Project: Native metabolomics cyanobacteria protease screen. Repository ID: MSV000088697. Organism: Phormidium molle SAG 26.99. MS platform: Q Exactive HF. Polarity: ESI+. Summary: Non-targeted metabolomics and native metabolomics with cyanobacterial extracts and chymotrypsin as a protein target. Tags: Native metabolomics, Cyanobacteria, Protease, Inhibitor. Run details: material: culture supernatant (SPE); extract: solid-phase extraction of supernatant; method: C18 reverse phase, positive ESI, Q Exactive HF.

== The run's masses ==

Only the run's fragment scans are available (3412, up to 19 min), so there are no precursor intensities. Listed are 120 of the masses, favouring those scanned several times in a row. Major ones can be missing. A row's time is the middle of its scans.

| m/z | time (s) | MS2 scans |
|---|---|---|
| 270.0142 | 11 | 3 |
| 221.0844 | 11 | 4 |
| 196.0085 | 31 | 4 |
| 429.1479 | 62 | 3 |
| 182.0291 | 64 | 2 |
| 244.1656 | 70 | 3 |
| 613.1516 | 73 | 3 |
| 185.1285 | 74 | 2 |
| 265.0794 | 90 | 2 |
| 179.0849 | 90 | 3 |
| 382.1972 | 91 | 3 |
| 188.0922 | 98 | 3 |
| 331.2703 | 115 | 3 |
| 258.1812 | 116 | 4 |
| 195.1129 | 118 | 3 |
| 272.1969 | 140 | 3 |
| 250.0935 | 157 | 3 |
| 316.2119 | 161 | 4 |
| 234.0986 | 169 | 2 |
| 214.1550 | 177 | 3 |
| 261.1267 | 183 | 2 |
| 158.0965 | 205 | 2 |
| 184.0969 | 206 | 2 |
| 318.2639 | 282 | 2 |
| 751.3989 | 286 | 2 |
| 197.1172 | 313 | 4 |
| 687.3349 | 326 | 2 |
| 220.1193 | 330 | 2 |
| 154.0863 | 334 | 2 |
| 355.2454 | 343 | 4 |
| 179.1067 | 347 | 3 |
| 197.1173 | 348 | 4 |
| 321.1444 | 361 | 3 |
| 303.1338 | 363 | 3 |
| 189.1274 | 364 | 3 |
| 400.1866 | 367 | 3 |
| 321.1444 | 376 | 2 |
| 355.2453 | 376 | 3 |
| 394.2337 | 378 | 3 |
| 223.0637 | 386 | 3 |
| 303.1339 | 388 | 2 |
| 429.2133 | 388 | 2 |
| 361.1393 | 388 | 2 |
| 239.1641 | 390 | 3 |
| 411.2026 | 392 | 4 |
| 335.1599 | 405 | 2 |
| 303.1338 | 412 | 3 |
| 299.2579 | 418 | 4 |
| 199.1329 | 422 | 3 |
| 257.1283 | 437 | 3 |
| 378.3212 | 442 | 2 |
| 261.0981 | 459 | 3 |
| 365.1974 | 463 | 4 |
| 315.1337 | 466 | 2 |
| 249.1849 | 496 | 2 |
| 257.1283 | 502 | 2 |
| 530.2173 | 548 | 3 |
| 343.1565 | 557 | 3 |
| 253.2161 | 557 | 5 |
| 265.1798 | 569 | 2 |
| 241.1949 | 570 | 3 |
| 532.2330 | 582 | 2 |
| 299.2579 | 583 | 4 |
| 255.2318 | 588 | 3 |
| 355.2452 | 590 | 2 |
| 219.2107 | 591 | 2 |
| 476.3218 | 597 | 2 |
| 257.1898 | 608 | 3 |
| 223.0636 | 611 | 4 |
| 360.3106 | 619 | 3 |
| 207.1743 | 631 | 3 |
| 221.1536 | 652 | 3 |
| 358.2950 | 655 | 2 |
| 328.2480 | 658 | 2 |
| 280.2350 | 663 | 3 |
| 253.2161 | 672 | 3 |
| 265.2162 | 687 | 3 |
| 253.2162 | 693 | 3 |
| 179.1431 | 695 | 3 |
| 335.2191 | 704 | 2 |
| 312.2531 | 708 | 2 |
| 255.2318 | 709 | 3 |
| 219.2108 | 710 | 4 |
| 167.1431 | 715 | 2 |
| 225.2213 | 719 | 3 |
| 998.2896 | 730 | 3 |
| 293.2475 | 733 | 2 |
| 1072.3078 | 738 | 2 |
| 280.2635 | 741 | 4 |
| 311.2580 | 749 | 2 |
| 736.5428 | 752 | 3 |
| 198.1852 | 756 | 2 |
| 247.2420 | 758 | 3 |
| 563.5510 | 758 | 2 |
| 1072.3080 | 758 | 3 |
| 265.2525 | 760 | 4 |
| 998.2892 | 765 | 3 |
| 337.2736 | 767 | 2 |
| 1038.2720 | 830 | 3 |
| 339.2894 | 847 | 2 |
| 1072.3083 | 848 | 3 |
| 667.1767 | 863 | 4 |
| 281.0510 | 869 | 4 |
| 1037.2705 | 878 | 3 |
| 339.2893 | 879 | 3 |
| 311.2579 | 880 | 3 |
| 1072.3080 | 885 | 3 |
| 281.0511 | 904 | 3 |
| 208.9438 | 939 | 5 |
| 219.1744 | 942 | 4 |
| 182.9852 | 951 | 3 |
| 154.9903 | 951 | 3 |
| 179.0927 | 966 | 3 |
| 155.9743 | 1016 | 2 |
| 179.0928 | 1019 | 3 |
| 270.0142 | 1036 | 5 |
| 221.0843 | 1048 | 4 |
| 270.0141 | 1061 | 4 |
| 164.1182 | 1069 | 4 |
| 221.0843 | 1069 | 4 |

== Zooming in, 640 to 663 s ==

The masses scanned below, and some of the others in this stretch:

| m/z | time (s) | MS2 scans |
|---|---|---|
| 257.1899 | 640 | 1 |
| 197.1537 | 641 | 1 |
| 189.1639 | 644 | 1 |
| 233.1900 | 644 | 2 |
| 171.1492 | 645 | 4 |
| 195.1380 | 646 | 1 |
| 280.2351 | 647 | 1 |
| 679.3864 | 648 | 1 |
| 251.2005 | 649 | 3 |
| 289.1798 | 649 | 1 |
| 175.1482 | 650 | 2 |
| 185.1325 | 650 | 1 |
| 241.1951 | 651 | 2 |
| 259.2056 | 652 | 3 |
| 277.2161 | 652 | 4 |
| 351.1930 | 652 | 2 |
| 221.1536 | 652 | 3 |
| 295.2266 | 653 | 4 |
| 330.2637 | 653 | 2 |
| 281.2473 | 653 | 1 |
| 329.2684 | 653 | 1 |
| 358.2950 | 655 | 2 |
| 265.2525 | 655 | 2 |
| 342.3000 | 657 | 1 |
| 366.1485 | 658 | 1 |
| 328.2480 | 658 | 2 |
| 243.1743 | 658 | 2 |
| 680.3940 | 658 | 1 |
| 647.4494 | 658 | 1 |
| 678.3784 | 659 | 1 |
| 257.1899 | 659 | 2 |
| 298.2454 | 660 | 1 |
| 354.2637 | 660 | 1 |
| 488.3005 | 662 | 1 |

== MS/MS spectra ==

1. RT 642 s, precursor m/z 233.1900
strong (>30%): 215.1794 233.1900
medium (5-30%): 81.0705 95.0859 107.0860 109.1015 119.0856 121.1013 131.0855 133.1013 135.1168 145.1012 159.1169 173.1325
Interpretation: Ion formula C16H25O+; adduct and structure open. (p = 1.00).
Peaks:
- 233.1900 C16H25O+ precursor
- 215.1794 C16H23+ (loss of H2O)
- 173.1325 C13H17+ (loss of C3H8O)
- 159.1169 C12H15+ (loss of C4H10O)
- 145.1012 C11H13+ (loss of C5H12O)
- 135.1168 C10H15+ (loss of C6H10O)
- 133.1013 C10H13+ (loss of C6H12O)
- 131.0855 C10H11+ (loss of C6H14O)
- 121.1013 C9H13+ (loss of C7H12O)
- 119.0856 C9H11+ (loss of C7H14O)
- 109.1015 C8H13+ (loss of C8H12O)
- 107.0860 C8H11+ (loss of C8H14O)
- 95.0859 C7H11+ (loss of C9H14O)
- 81.0705 C6H9+ (loss of C10H16O)

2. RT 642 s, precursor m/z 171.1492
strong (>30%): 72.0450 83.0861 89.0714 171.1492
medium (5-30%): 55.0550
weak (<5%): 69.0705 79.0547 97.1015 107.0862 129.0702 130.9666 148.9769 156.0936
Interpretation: C9H19N2O+; most likely C9H18N2O as [M+H]+. No structure assigned. (p = 0.91).
Possible structures for C9H18N2O [M+H]+ (probability):
- 0.38 3-Cyclohexyl-1,1-dimethylurea, CN(C)C(=O)NC1CCCCC1
- 0.62 other
Peaks:
- 171.1492 C9H19N2O+ precursor
- 97.1015 C7H13+ (loss of C2H6N2O)
- 89.0714 C3H9N2O+ (loss of C6H10)
- 83.0861 C6H11+ (loss of C3H8N2O)
- 72.0450 C3H6NO+ (loss of C6H13N)
- 55.0550 C4H7+ (loss of C5H12N2O)

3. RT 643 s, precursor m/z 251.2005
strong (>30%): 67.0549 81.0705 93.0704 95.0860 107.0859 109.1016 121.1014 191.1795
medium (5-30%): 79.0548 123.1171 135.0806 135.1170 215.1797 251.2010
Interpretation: Ion formula C16H27O2+; adduct and structure open. (p = 1.00).
Peaks:
- 251.2010 C16H27O2+ precursor
- 215.1797 C16H23+ (loss of 2 H2O)
- 191.1795 C14H23+ (loss of C2H4O2)
- 135.1170 C10H15+ (loss of C6H12O2)
- 135.0806 C9H11O+ (loss of C7H16O)
- 123.1171 C9H15+ (loss of C7H12O2)
- 121.1014 C9H13+ (loss of C7H14O2)
- 109.1016 C8H13+ (loss of C8H14O2)
- 107.0859 C8H11+ (loss of C8H16O2)
- 95.0860 C7H11+ (loss of C9H16O2)
- 93.0704 C7H9+ (loss of C9H18O2)
- 81.0705 C6H9+ (loss of C10H18O2)
- 79.0548 C6H7+ (loss of C10H20O2)
- 67.0549 C5H7+ (loss of C11H20O2)

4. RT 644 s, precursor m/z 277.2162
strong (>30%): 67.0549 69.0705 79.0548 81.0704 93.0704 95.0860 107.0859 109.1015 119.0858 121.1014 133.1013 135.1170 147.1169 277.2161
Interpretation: Ion formula C18H29O2+; adduct and structure open. (p = 1.00).
Peaks:
- 277.2161 C18H29O2+ precursor
- 147.1169 C11H15+ (loss of C7H14O2)
- 135.1170 C10H15+ (loss of C8H14O2)
- 133.1013 C10H13+ (loss of C8H16O2)
- 121.1014 C9H13+ (loss of C9H16O2)
- 119.0858 C9H11+ (loss of C9H18O2)
- 109.1015 C8H13+ (loss of C10H16O2)
- 107.0859 C8H11+ (loss of C10H18O2)
- 95.0860 C7H11+ (loss of C11H18O2)
- 93.0704 C7H9+ (loss of C11H20O2)
- 81.0704 C6H9+ (loss of C12H20O2)
- 79.0548 C6H7+ (loss of C12H22O2)
- 69.0705 C5H9+
- 67.0549 C5H7+

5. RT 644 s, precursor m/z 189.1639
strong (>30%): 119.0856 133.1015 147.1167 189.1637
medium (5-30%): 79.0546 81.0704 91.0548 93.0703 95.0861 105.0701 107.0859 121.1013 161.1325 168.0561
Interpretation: Ion formula C14H21+; adduct and structure open. (p = 1.00).
Peaks:
- 189.1637 C14H21+ precursor
- 161.1325 C12H17+ (loss of C2H4)
- 147.1167 C11H15+ (loss of C3H6)
- 133.1015 C10H13+ (loss of C4H8)
- 121.1013 C9H13+ (loss of C5H8)
- 119.0856 C9H11+ (loss of C5H10)
- 107.0859 C8H11+ (loss of C6H10)
- 105.0701 C8H9+ (loss of C6H12)
- 95.0861 C7H11+ (loss of C7H10)
- 93.0703 C7H9+ (loss of C7H12)
- 91.0548 C7H7+ (loss of C7H14)
- 81.0704 C6H9+ (loss of C8H12)
- 79.0546 C6H7+ (loss of C8H14)

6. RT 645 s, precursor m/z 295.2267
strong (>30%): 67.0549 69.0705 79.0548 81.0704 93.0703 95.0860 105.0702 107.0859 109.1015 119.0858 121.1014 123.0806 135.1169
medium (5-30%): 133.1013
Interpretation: Ion formula C18H31O3+; adduct and structure open. (p = 1.00).
Peaks:
- 135.1169 C10H15+ (loss of C8H16O3)
- 133.1013 C10H13+ (loss of C8H18O3)
- 123.0806 C8H11O+ (loss of C10H20O2)
- 121.1014 C9H13+ (loss of C9H18O3)
- 119.0858 C9H11+ (loss of C9H20O3)
- 109.1015 C8H13+ (loss of C10H18O3)
- 107.0859 C8H11+ (loss of C10H20O3)
- 105.0702 C8H9+ (loss of C10H22O3)
- 95.0860 C7H11+
- 93.0703 C7H9+
- 81.0704 C6H9+
- 79.0548 C6H7+
- 69.0705 C5H9+
- 67.0549 C5H7+

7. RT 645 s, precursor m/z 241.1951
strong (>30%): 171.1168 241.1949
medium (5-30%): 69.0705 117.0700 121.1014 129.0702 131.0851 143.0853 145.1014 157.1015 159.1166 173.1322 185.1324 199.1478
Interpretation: Ion formula C18H25+; adduct and structure open. (p = 1.00).
Peaks:
- 241.1949 C18H25+ precursor
- 199.1478 C15H19+ (loss of C3H6)
- 185.1324 C14H17+ (loss of C4H8)
- 173.1322 C13H17+ (loss of C5H8)
- 171.1168 C13H15+ (loss of C5H10)
- 159.1166 C12H15+ (loss of C6H10)
- 157.1015 C12H13+ (loss of C6H12)
- 145.1014 C11H13+ (loss of C7H12)
- 143.0853 C11H11+ (loss of C7H14)
- 131.0851 C10H11+ (loss of C8H14)
- 129.0702 C10H9+ (loss of C8H16)
- 121.1014 C9H13+ (loss of C9H12)
- 117.0700 C9H9+ (loss of C9H16)
- 69.0705 C5H9+ (loss of C13H16)

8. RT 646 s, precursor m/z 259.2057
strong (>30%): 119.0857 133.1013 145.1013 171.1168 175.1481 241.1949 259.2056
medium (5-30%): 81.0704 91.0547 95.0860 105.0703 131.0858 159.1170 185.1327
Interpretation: Ion formula C18H27O+; adduct and structure open. (p = 1.00).
Peaks:
- 259.2056 C18H27O+ precursor
- 241.1949 C18H25+ (loss of H2O)
- 185.1327 C14H17+ (loss of C4H10O)
- 175.1481 C13H19+ (loss of C5H8O)
- 171.1168 C13H15+ (loss of C5H12O)
- 159.1170 C12H15+ (loss of C6H12O)
- 145.1013 C11H13+ (loss of C7H14O)
- 133.1013 C10H13+ (loss of C8H14O)
- 131.0858 C10H11+ (loss of C8H16O)
- 119.0857 C9H11+ (loss of C9H16O)
- 105.0703 C8H9+ (loss of C10H18O)
- 95.0860 C7H11+ (loss of C11H16O)
- 91.0547 C7H7+ (loss of C11H20O)
- 81.0704 C6H9+ (loss of C12H18O)

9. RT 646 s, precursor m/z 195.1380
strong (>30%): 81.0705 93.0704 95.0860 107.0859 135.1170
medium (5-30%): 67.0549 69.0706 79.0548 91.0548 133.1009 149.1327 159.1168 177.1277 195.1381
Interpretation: Ion formula C12H19O2+; adduct and structure open. (p = 1.00).
Peaks:
- 195.1381 C12H19O2+ precursor
- 177.1277 C12H17O+ (loss of H2O)
- 159.1168 C12H15+ (loss of 2 H2O)
- 149.1327 C11H17+ (loss of CH2O2)
- 135.1170 C10H15+ (loss of C2H4O2)
- 133.1009 C10H13+ (loss of C2H6O2)
- 107.0859 C8H11+ (loss of C4H8O2)
- 95.0860 C7H11+ (loss of C5H8O2)
- 93.0704 C7H9+ (loss of C5H10O2)
- 91.0548 C7H7+ (loss of C5H12O2)
- 81.0705 C6H9+ (loss of C6H10O2)
- 79.0548 C6H7+ (loss of C6H12O2)
- 69.0706 C5H9+ (loss of C7H10O2)
- 67.0549 C5H7+ (loss of C7H12O2)

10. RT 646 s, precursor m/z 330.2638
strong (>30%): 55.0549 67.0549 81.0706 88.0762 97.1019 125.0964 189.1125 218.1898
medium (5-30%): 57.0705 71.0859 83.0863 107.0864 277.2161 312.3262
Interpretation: Ion formula C18H36NO4+; adduct and structure open. (p = 1.00).
Peaks:
- 277.2161 C18H29O2+ (loss of 2 H2O + NH3)
- 189.1125 C9H17O4+ (loss of C9H19N)
- 125.0964 C8H13O+
- 107.0864 C8H11+
- 97.1019 C7H13+
- 83.0863 C6H11+
- 81.0706 C6H9+
- 71.0859 C5H11+
- 67.0549 C5H7+
- 57.0705 C4H9+
- 55.0549 C4H7+

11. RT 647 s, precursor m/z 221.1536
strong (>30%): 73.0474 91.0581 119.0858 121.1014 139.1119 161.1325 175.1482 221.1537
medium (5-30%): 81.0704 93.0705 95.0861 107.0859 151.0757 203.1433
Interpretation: Ion formula C14H21O2+; adduct and structure open. (p = 1.00).
Peaks:
- 221.1537 C14H21O2+ precursor
- 203.1433 C14H19O+ (loss of H2O)
- 175.1482 C13H19+ (loss of CH2O2)
- 161.1325 C12H17+ (loss of C2H4O2)
- 151.0757 C9H11O2+ (loss of C5H10)
- 139.1119 C9H15O+ (loss of C5H6O)
- 121.1014 C9H13+ (loss of C5H8O2)
- 119.0858 C9H11+ (loss of C5H10O2)
- 107.0859 C8H11+ (loss of C6H10O2)
- 95.0861 C7H11+ (loss of C7H10O2)
- 93.0705 C7H9+ (loss of C7H12O2)
- 81.0704 C6H9+ (loss of C8H12O2)

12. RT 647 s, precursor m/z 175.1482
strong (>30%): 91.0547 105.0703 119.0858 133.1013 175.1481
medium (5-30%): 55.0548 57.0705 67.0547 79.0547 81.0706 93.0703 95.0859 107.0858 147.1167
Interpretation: Ion formula C13H19+; adduct and structure open. (p = 1.00).
Possible structures for C13H20O [M+H-H2O]+ (probability):
- 0.12 2,5,5-trimethyl-1,3,6,7-tetrahydronaphthalen-2-ol, CC1(O)CC=C2C(=CCCC2(C)C)C1
- 0.03 CC1=CC2=CC(O)CC(C)(C)C2CC1 (in silico)
- 0.85 other
Peaks:
- 175.1481 C13H19+ precursor
- 147.1167 C11H15+ (loss of C2H4)
- 133.1013 C10H13+ (loss of C3H6)
- 119.0858 C9H11+ (loss of C4H8)
- 107.0858 C8H11+ (loss of C5H8)
- 105.0703 C8H9+ (loss of C5H10)
- 95.0859 C7H11+ (loss of C6H8)
- 93.0703 C7H9+ (loss of C6H10)
- 91.0547 C7H7+ (loss of C6H12)
- 81.0706 C6H9+ (loss of C7H10)
- 79.0547 C6H7+ (loss of C7H12)
- 67.0547 C5H7+ (loss of C8H12)
- 57.0705 C4H9+ (loss of C9H10)
- 55.0548 C4H7+ (loss of C9H12)

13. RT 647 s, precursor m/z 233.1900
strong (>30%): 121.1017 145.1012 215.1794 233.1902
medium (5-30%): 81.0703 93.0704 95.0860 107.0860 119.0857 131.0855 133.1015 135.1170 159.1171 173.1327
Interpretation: Ion formula C16H25O+; adduct and structure open. (p = 1.00).
Peaks:
- 233.1902 C16H25O+ precursor
- 215.1794 C16H23+ (loss of H2O)
- 173.1327 C13H17+ (loss of C3H8O)
- 159.1171 C12H15+ (loss of C4H10O)
- 145.1012 C11H13+ (loss of C5H12O)
- 135.1170 C10H15+ (loss of C6H10O)
- 133.1015 C10H13+ (loss of C6H12O)
- 131.0855 C10H11+ (loss of C6H14O)
- 121.1017 C9H13+ (loss of C7H12O)
- 119.0857 C9H11+ (loss of C7H14O)
- 107.0860 C8H11+ (loss of C8H14O)
- 95.0860 C7H11+ (loss of C9H14O)
- 93.0704 C7H9+ (loss of C9H16O)
- 81.0703 C6H9+ (loss of C10H16O)

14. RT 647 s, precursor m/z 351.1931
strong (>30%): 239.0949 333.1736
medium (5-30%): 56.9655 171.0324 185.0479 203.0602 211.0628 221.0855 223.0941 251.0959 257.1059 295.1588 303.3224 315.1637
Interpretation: Ion formula C18H32KO4+; adduct and structure open. This ion alone may not settle the call. Much of the strong signal is not assigned to this ion.

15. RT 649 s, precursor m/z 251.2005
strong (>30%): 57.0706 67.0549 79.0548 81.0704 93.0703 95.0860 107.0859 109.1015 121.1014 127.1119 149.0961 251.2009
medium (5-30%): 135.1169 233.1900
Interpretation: Ion formula C16H27O2+; adduct and structure open. (p = 1.00).
Peaks:
- 251.2009 C16H27O2+ precursor
- 233.1900 C16H25O+ (loss of H2O)
- 149.0961 C10H13O+ (loss of C6H14O)
- 135.1169 C10H15+ (loss of C6H12O2)
- 127.1119 C8H15O+ (loss of C8H12O)
- 121.1014 C9H13+ (loss of C7H14O2)
- 109.1015 C8H13+ (loss of C8H14O2)
- 107.0859 C8H11+ (loss of C8H16O2)
- 95.0860 C7H11+ (loss of C9H16O2)
- 93.0703 C7H9+ (loss of C9H18O2)
- 81.0704 C6H9+ (loss of C10H18O2)
- 79.0548 C6H7+ (loss of C10H20O2)
- 67.0549 C5H7+ (loss of C11H20O2)
- 57.0706 C4H9+ (loss of C12H18O2)

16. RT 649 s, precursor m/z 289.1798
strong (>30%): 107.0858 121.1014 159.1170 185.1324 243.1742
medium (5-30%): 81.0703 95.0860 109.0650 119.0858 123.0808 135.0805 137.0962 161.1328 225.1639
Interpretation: Ion formula C18H25O3+; adduct and structure open. (p = 1.00).
Possible structures for C18H24O3 [M+H]+ (probability):
- 0.10 CC(=O)C=CC=C(C)C=CC1=C(C)CCCC1(C)C(=O)O (in silico)
- 0.05 CC1C=C2C3C(CCC2(C)C)OC(=O)C32CCC(=O)C12C
- 0.85 other
Peaks:
- 243.1742 C17H23O+ (loss of CH2O2)
- 225.1639 C17H21+ (loss of CH2O2 + H2O)
- 185.1324 C14H17+ (loss of C4H8O3)
- 161.1328 C12H17+ (loss of C6H8O3)
- 159.1170 C12H15+ (loss of C6H10O3)
- 137.0962 C9H13O+ (loss of C9H12O2)
- 135.0805 C9H11O+ (loss of C9H14O2)
- 123.0808 C8H11O+ (loss of C10H14O2)
- 121.1014 C9H13+ (loss of C9H12O3)
- 119.0858 C9H11+ (loss of C9H14O3)
- 109.0650 C7H9O+ (loss of C11H16O2)
- 107.0858 C8H11+ (loss of C10H14O3)
- 95.0860 C7H11+ (loss of C11H14O3)
- 81.0703 C6H9+

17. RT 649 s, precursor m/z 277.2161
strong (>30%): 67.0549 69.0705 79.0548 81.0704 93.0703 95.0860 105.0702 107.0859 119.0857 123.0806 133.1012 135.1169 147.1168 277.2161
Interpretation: Ion formula C18H29O2+; adduct and structure open. (p = 0.99).
Peaks:
- 277.2161 C18H29O2+ precursor
- 147.1168 C11H15+ (loss of C7H14O2)
- 135.1169 C10H15+ (loss of C8H14O2)
- 133.1012 C10H13+ (loss of C8H16O2)
- 123.0806 C8H11O+ (loss of C10H18O)
- 119.0857 C9H11+ (loss of C9H18O2)
- 107.0859 C8H11+ (loss of C10H18O2)
- 105.0702 C8H9+ (loss of C10H20O2)
- 95.0860 C7H11+ (loss of C11H18O2)
- 93.0703 C7H9+ (loss of C11H20O2)
- 81.0704 C6H9+ (loss of C12H20O2)
- 79.0548 C6H7+ (loss of C12H22O2)
- 69.0705 C5H9+
- 67.0549 C5H7+

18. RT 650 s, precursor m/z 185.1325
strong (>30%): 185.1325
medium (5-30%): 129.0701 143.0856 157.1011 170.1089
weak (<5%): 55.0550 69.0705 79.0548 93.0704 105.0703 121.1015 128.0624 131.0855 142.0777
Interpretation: Ion formula C14H17+; adduct and structure open. (p = 1.00).
Peaks:
- 185.1325 C14H17+ precursor
- 170.1089 C13H14+•
- 157.1011 C12H13+ (loss of C2H4)
- 143.0856 C11H11+ (loss of C3H6)
- 142.0777 C11H10+•
- 131.0855 C10H11+ (loss of C4H6)
- 129.0701 C10H9+ (loss of C4H8)
- 128.0624 C10H8+•
- 121.1015 C9H13+ (loss of C5H4)
- 105.0703 C8H9+ (loss of C6H8)
- 93.0704 C7H9+ (loss of C7H8)
- 79.0548 C6H7+ (loss of C8H10)
- 69.0705 C5H9+ (loss of C9H8)
- 55.0550 C4H7+ (loss of C10H10)

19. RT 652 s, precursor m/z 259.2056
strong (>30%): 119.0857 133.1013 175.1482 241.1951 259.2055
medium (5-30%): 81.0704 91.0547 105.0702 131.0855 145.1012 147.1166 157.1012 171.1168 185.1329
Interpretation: Ion formula C18H27O+; adduct and structure open. (p = 1.00).
Peaks:
- 259.2055 C18H27O+ precursor
- 241.1951 C18H25+ (loss of H2O)
- 185.1329 C14H17+ (loss of C4H10O)
- 175.1482 C13H19+ (loss of C5H8O)
- 171.1168 C13H15+ (loss of C5H12O)
- 157.1012 C12H13+ (loss of C6H14O)
- 147.1166 C11H15+ (loss of C7H12O)
- 145.1012 C11H13+ (loss of C7H14O)
- 133.1013 C10H13+ (loss of C8H14O)
- 131.0855 C10H11+ (loss of C8H16O)
- 119.0857 C9H11+ (loss of C9H16O)
- 105.0702 C8H9+ (loss of C10H18O)
- 91.0547 C7H7+ (loss of C11H20O)
- 81.0704 C6H9+ (loss of C12H18O)

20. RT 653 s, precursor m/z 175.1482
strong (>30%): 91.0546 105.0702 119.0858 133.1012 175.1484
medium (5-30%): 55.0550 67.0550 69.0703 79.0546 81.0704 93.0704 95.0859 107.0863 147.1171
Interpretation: Ion formula C13H19+; adduct and structure open. (p = 1.00).
Peaks:
- 175.1484 C13H19+ precursor
- 147.1171 C11H15+ (loss of C2H4)
- 133.1012 C10H13+ (loss of C3H6)
- 119.0858 C9H11+ (loss of C4H8)
- 107.0863 C8H11+ (loss of C5H8)
- 105.0702 C8H9+ (loss of C5H10)
- 95.0859 C7H11+ (loss of C6H8)
- 93.0704 C7H9+ (loss of C6H10)
- 91.0546 C7H7+ (loss of C6H12)
- 81.0704 C6H9+ (loss of C7H10)
- 79.0546 C6H7+ (loss of C7H12)
- 69.0703 C5H9+ (loss of C8H10)
- 67.0550 C5H7+ (loss of C8H12)
- 55.0550 C4H7+ (loss of C9H12)

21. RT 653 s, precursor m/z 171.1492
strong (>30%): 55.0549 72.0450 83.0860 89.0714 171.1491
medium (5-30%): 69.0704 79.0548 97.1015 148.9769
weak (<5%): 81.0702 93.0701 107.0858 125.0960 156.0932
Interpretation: C9H19N2O+; most likely C9H18N2O as [M+H]+. No structure assigned. (p = 0.90).
Possible structures for C9H18N2O [M+H]+ (probability):
- 0.37 3-Cyclohexyl-1,1-dimethylurea, CN(C)C(=O)NC1CCCCC1
- 0.63 other
Peaks:
- 171.1491 C9H19N2O+ precursor
- 107.0858 C8H11+
- 97.1015 C7H13+ (loss of C2H6N2O)
- 89.0714 C3H9N2O+ (loss of C6H10)
- 83.0860 C6H11+ (loss of C3H8N2O)
- 79.0548 C6H7+
- 72.0450 C3H6NO+ (loss of C6H13N)
- 69.0704 C5H9+ (loss of C4H10N2O)
- 55.0549 C4H7+ (loss of C5H12N2O)

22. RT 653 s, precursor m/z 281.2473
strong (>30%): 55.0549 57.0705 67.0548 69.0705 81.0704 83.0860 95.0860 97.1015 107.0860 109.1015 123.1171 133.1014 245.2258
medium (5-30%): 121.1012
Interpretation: Ion formula C18H33O2+; adduct and structure open. (p = 1.00).
Peaks:
- 133.1014 C10H13+
- 123.1171 C9H15+ (loss of C9H18O2)
- 121.1012 C9H13+ (loss of C9H20O2)
- 109.1015 C8H13+ (loss of C10H20O2)
- 107.0860 C8H11+ (loss of C10H22O2)
- 97.1015 C7H13+ (loss of C11H20O2)
- 95.0860 C7H11+ (loss of C11H22O2)
- 83.0860 C6H11+ (loss of C12H22O2)
- 81.0704 C6H9+
- 69.0705 C5H9+
- 67.0548 C5H7+
- 57.0705 C4H9+
- 55.0549 C4H7+

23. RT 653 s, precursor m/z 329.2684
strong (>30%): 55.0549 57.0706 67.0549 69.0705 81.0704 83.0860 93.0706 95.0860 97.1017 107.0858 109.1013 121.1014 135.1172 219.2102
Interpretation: [M+H]+ of MG 16:1, C19H36O4. (p = 0.96).
Peaks:
- 135.1172 C10H15+
- 121.1014 C9H13+
- 109.1013 C8H13+
- 107.0858 C8H11+
- 97.1017 C7H13+
- 95.0860 C7H11+
- 93.0706 C7H9+
- 83.0860 C6H11+
- 81.0704 C6H9+
- 69.0705 C5H9+
- 67.0549 C5H7+
- 57.0706 C4H9+
- 55.0549 C4H7+

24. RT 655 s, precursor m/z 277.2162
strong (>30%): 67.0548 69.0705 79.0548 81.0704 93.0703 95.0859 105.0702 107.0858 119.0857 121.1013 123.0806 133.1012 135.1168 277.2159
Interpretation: Ion formula C18H29O2+; adduct and structure open. (p = 1.00).
Peaks:
- 277.2159 C18H29O2+ precursor
- 135.1168 C10H15+ (loss of C8H14O2)
- 133.1012 C10H13+ (loss of C8H16O2)
- 123.0806 C8H11O+ (loss of C10H18O)
- 121.1013 C9H13+ (loss of C9H16O2)
- 119.0857 C9H11+ (loss of C9H18O2)
- 107.0858 C8H11+ (loss of C10H18O2)
- 105.0702 C8H9+ (loss of C10H20O2)
- 95.0859 C7H11+ (loss of C11H18O2)
- 93.0703 C7H9+ (loss of C11H20O2)
- 81.0704 C6H9+ (loss of C12H20O2)
- 79.0548 C6H7+ (loss of C12H22O2)
- 69.0705 C5H9+
- 67.0548 C5H7+

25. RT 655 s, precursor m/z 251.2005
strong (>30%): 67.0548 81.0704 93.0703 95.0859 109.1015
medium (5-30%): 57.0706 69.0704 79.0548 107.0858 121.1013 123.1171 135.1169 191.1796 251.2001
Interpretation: Ion formula C16H27O2+; adduct and structure open. (p = 1.00).
Peaks:
- 251.2001 C16H27O2+ precursor
- 191.1796 C14H23+ (loss of C2H4O2)
- 135.1169 C10H15+ (loss of C6H12O2)
- 123.1171 C9H15+ (loss of C7H12O2)
- 121.1013 C9H13+ (loss of C7H14O2)
- 109.1015 C8H13+ (loss of C8H14O2)
- 107.0858 C8H11+ (loss of C8H16O2)
- 95.0859 C7H11+ (loss of C9H16O2)
- 93.0703 C7H9+ (loss of C9H18O2)
- 81.0704 C6H9+ (loss of C10H18O2)
- 79.0548 C6H7+ (loss of C10H20O2)
- 69.0704 C5H9+ (loss of C11H18O2)
- 67.0548 C5H7+ (loss of C11H20O2)
- 57.0706 C4H9+ (loss of C12H18O2)

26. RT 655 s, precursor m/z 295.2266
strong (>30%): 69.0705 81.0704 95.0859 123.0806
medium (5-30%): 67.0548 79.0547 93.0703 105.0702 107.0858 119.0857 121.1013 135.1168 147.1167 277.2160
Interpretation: Ion formula C18H31O3+; adduct and structure open. (p = 1.00).
Peaks:
- 277.2160 C18H29O2+ (loss of H2O)
- 147.1167 C11H15+ (loss of C7H16O3)
- 135.1168 C10H15+ (loss of C8H16O3)
- 123.0806 C8H11O+ (loss of C10H20O2)
- 121.1013 C9H13+ (loss of C9H18O3)
- 119.0857 C9H11+ (loss of C9H20O3)
- 107.0858 C8H11+ (loss of C10H20O3)
- 105.0702 C8H9+ (loss of C10H22O3)
- 95.0859 C7H11+
- 93.0703 C7H9+
- 81.0704 C6H9+
- 79.0547 C6H7+
- 69.0705 C5H9+
- 67.0548 C5H7+

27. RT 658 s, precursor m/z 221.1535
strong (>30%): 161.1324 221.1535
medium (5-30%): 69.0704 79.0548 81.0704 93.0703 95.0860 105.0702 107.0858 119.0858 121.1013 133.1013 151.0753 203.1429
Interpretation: Ion formula C14H21O2+; adduct and structure open. (p = 1.00).
Peaks:
- 221.1535 C14H21O2+ precursor
- 203.1429 C14H19O+ (loss of H2O)
- 161.1324 C12H17+ (loss of C2H4O2)
- 151.0753 C9H11O2+ (loss of C5H10)
- 133.1013 C10H13+ (loss of C4H8O2)
- 121.1013 C9H13+ (loss of C5H8O2)
- 119.0858 C9H11+ (loss of C5H10O2)
- 107.0858 C8H11+ (loss of C6H10O2)
- 105.0702 C8H9+ (loss of C6H12O2)
- 95.0860 C7H11+ (loss of C7H10O2)
- 93.0703 C7H9+ (loss of C7H12O2)
- 81.0704 C6H9+ (loss of C8H12O2)
- 79.0548 C6H7+ (loss of C8H14O2)
- 69.0704 C5H9+ (loss of C9H12O2)

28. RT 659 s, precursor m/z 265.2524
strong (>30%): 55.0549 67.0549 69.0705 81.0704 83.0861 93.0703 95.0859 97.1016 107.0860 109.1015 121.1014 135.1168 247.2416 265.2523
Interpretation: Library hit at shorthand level: FA 18:1 | C18H34O2 | [M+H-H2O]+.
Peaks:
- 265.2523 C18H33O+ precursor
- 135.1168 C10H15+ (loss of C8H18O)
- 121.1014 C9H13+ (loss of C9H20O)
- 109.1015 C8H13+ (loss of C10H20O)
- 107.0860 C8H11+ (loss of C10H22O)
- 97.1016 C7H13+ (loss of C11H20O)
- 95.0859 C7H11+ (loss of C11H22O)
- 93.0703 C7H9+ (loss of C11H24O)
- 83.0861 C6H11+ (loss of C12H22O)
- 81.0704 C6H9+ (loss of C12H24O)
- 69.0705 C5H9+ (loss of C13H24O)
- 67.0549 C5H7+ (loss of C13H26O)
- 55.0549 C4H7+

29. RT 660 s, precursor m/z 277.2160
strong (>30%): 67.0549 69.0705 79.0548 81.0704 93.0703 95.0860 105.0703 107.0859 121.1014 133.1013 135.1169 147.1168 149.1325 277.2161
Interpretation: Ion formula C18H29O2+; adduct and structure open. (p = 1.00).
Peaks:
- 277.2161 C18H29O2+ precursor
- 149.1325 C11H17+ (loss of C7H12O2)
- 147.1168 C11H15+ (loss of C7H14O2)
- 135.1169 C10H15+ (loss of C8H14O2)
- 133.1013 C10H13+ (loss of C8H16O2)
- 121.1014 C9H13+ (loss of C9H16O2)
- 107.0859 C8H11+ (loss of C10H18O2)
- 105.0703 C8H9+ (loss of C10H20O2)
- 95.0860 C7H11+ (loss of C11H18O2)
- 93.0703 C7H9+ (loss of C11H20O2)
- 81.0704 C6H9+ (loss of C12H20O2)
- 79.0548 C6H7+ (loss of C12H22O2)
- 69.0705 C5H9+
- 67.0549 C5H7+

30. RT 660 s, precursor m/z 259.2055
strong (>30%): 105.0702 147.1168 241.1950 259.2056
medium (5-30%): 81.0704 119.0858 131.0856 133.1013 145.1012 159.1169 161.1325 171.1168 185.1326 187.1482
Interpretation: Ion formula C18H27O+; adduct and structure open. (p = 1.00).
Peaks:
- 259.2056 C18H27O+ precursor
- 241.1950 C18H25+ (loss of H2O)
- 187.1482 C14H19+ (loss of C4H8O)
- 185.1326 C14H17+ (loss of C4H10O)
- 171.1168 C13H15+ (loss of C5H12O)
- 161.1325 C12H17+ (loss of C6H10O)
- 159.1169 C12H15+ (loss of C6H12O)
- 147.1168 C11H15+ (loss of C7H12O)
- 145.1012 C11H13+ (loss of C7H14O)
- 133.1013 C10H13+ (loss of C8H14O)
- 131.0856 C10H11+ (loss of C8H16O)
- 119.0858 C9H11+ (loss of C9H16O)
- 105.0702 C8H9+ (loss of C10H18O)
- 81.0704 C6H9+ (loss of C12H18O)

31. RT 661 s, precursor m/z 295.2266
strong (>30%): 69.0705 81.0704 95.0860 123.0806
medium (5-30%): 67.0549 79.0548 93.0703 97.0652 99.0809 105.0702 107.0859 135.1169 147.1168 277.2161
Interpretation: Ion formula C18H31O3+; adduct and structure open. (p = 1.00).
Peaks:
- 277.2161 C18H29O2+ (loss of H2O)
- 147.1168 C11H15+ (loss of C7H16O3)
- 135.1169 C10H15+ (loss of C8H16O3)
- 123.0806 C8H11O+ (loss of C10H20O2)
- 107.0859 C8H11+ (loss of C10H20O3)
- 105.0702 C8H9+ (loss of C10H22O3)
- 99.0809 C6H11O+ (loss of C12H20O2)
- 97.0652 C6H9O+ (loss of C12H22O2)
- 95.0860 C7H11+
- 93.0703 C7H9+
- 81.0704 C6H9+
- 79.0548 C6H7+
- 69.0705 C5H9+
- 67.0549 C5H7+

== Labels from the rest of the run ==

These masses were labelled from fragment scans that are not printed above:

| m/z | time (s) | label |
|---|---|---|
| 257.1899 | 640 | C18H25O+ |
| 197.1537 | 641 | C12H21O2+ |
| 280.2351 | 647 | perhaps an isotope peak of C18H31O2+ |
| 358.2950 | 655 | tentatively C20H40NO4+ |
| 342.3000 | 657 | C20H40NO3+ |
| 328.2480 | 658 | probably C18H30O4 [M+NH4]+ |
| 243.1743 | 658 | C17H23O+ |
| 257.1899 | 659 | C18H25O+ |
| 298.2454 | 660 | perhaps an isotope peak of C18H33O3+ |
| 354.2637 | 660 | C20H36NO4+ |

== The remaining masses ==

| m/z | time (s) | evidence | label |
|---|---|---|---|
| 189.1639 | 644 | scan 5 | C14H21+ |
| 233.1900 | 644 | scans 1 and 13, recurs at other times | C16H25O+ (perhaps background, or a peak's tail) |
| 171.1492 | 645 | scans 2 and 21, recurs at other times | probably C9H18N2O [M+H]+ (perhaps background, or a peak's tail) |
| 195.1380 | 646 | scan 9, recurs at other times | C12H19O2+ (perhaps background, or a peak's tail) |
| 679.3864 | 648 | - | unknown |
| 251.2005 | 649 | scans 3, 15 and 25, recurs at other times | C16H27O2+ (perhaps background, or a peak's tail) |
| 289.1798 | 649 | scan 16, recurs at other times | C18H25O3+ (perhaps background, or a peak's tail) |
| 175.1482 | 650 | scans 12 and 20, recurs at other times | C13H19+ (perhaps background, or a peak's tail) |
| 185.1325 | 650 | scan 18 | C14H17+ |
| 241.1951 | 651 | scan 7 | C18H25+ |
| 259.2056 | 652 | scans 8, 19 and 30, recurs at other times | C18H27O+ (perhaps background, or a peak's tail) |
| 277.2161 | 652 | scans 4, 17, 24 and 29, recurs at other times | C18H29O2+ (perhaps background, or a peak's tail) |
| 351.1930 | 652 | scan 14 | probably C18H32KO4+ (the spectrum may be mixed) |
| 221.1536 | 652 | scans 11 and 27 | C14H21O2+ |
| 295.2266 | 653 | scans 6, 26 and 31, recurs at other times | C18H31O3+ (perhaps background, or a peak's tail) |
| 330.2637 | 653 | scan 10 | C18H36NO4+ |
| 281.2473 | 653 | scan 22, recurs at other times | C18H33O2+ (perhaps background, or a peak's tail) |
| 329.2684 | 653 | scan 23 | MG 16:1, C19H36O4 [M+H]+ |
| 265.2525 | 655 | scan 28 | putatively FA 18:1, C18H34O2 [M+H-H2O]+ |
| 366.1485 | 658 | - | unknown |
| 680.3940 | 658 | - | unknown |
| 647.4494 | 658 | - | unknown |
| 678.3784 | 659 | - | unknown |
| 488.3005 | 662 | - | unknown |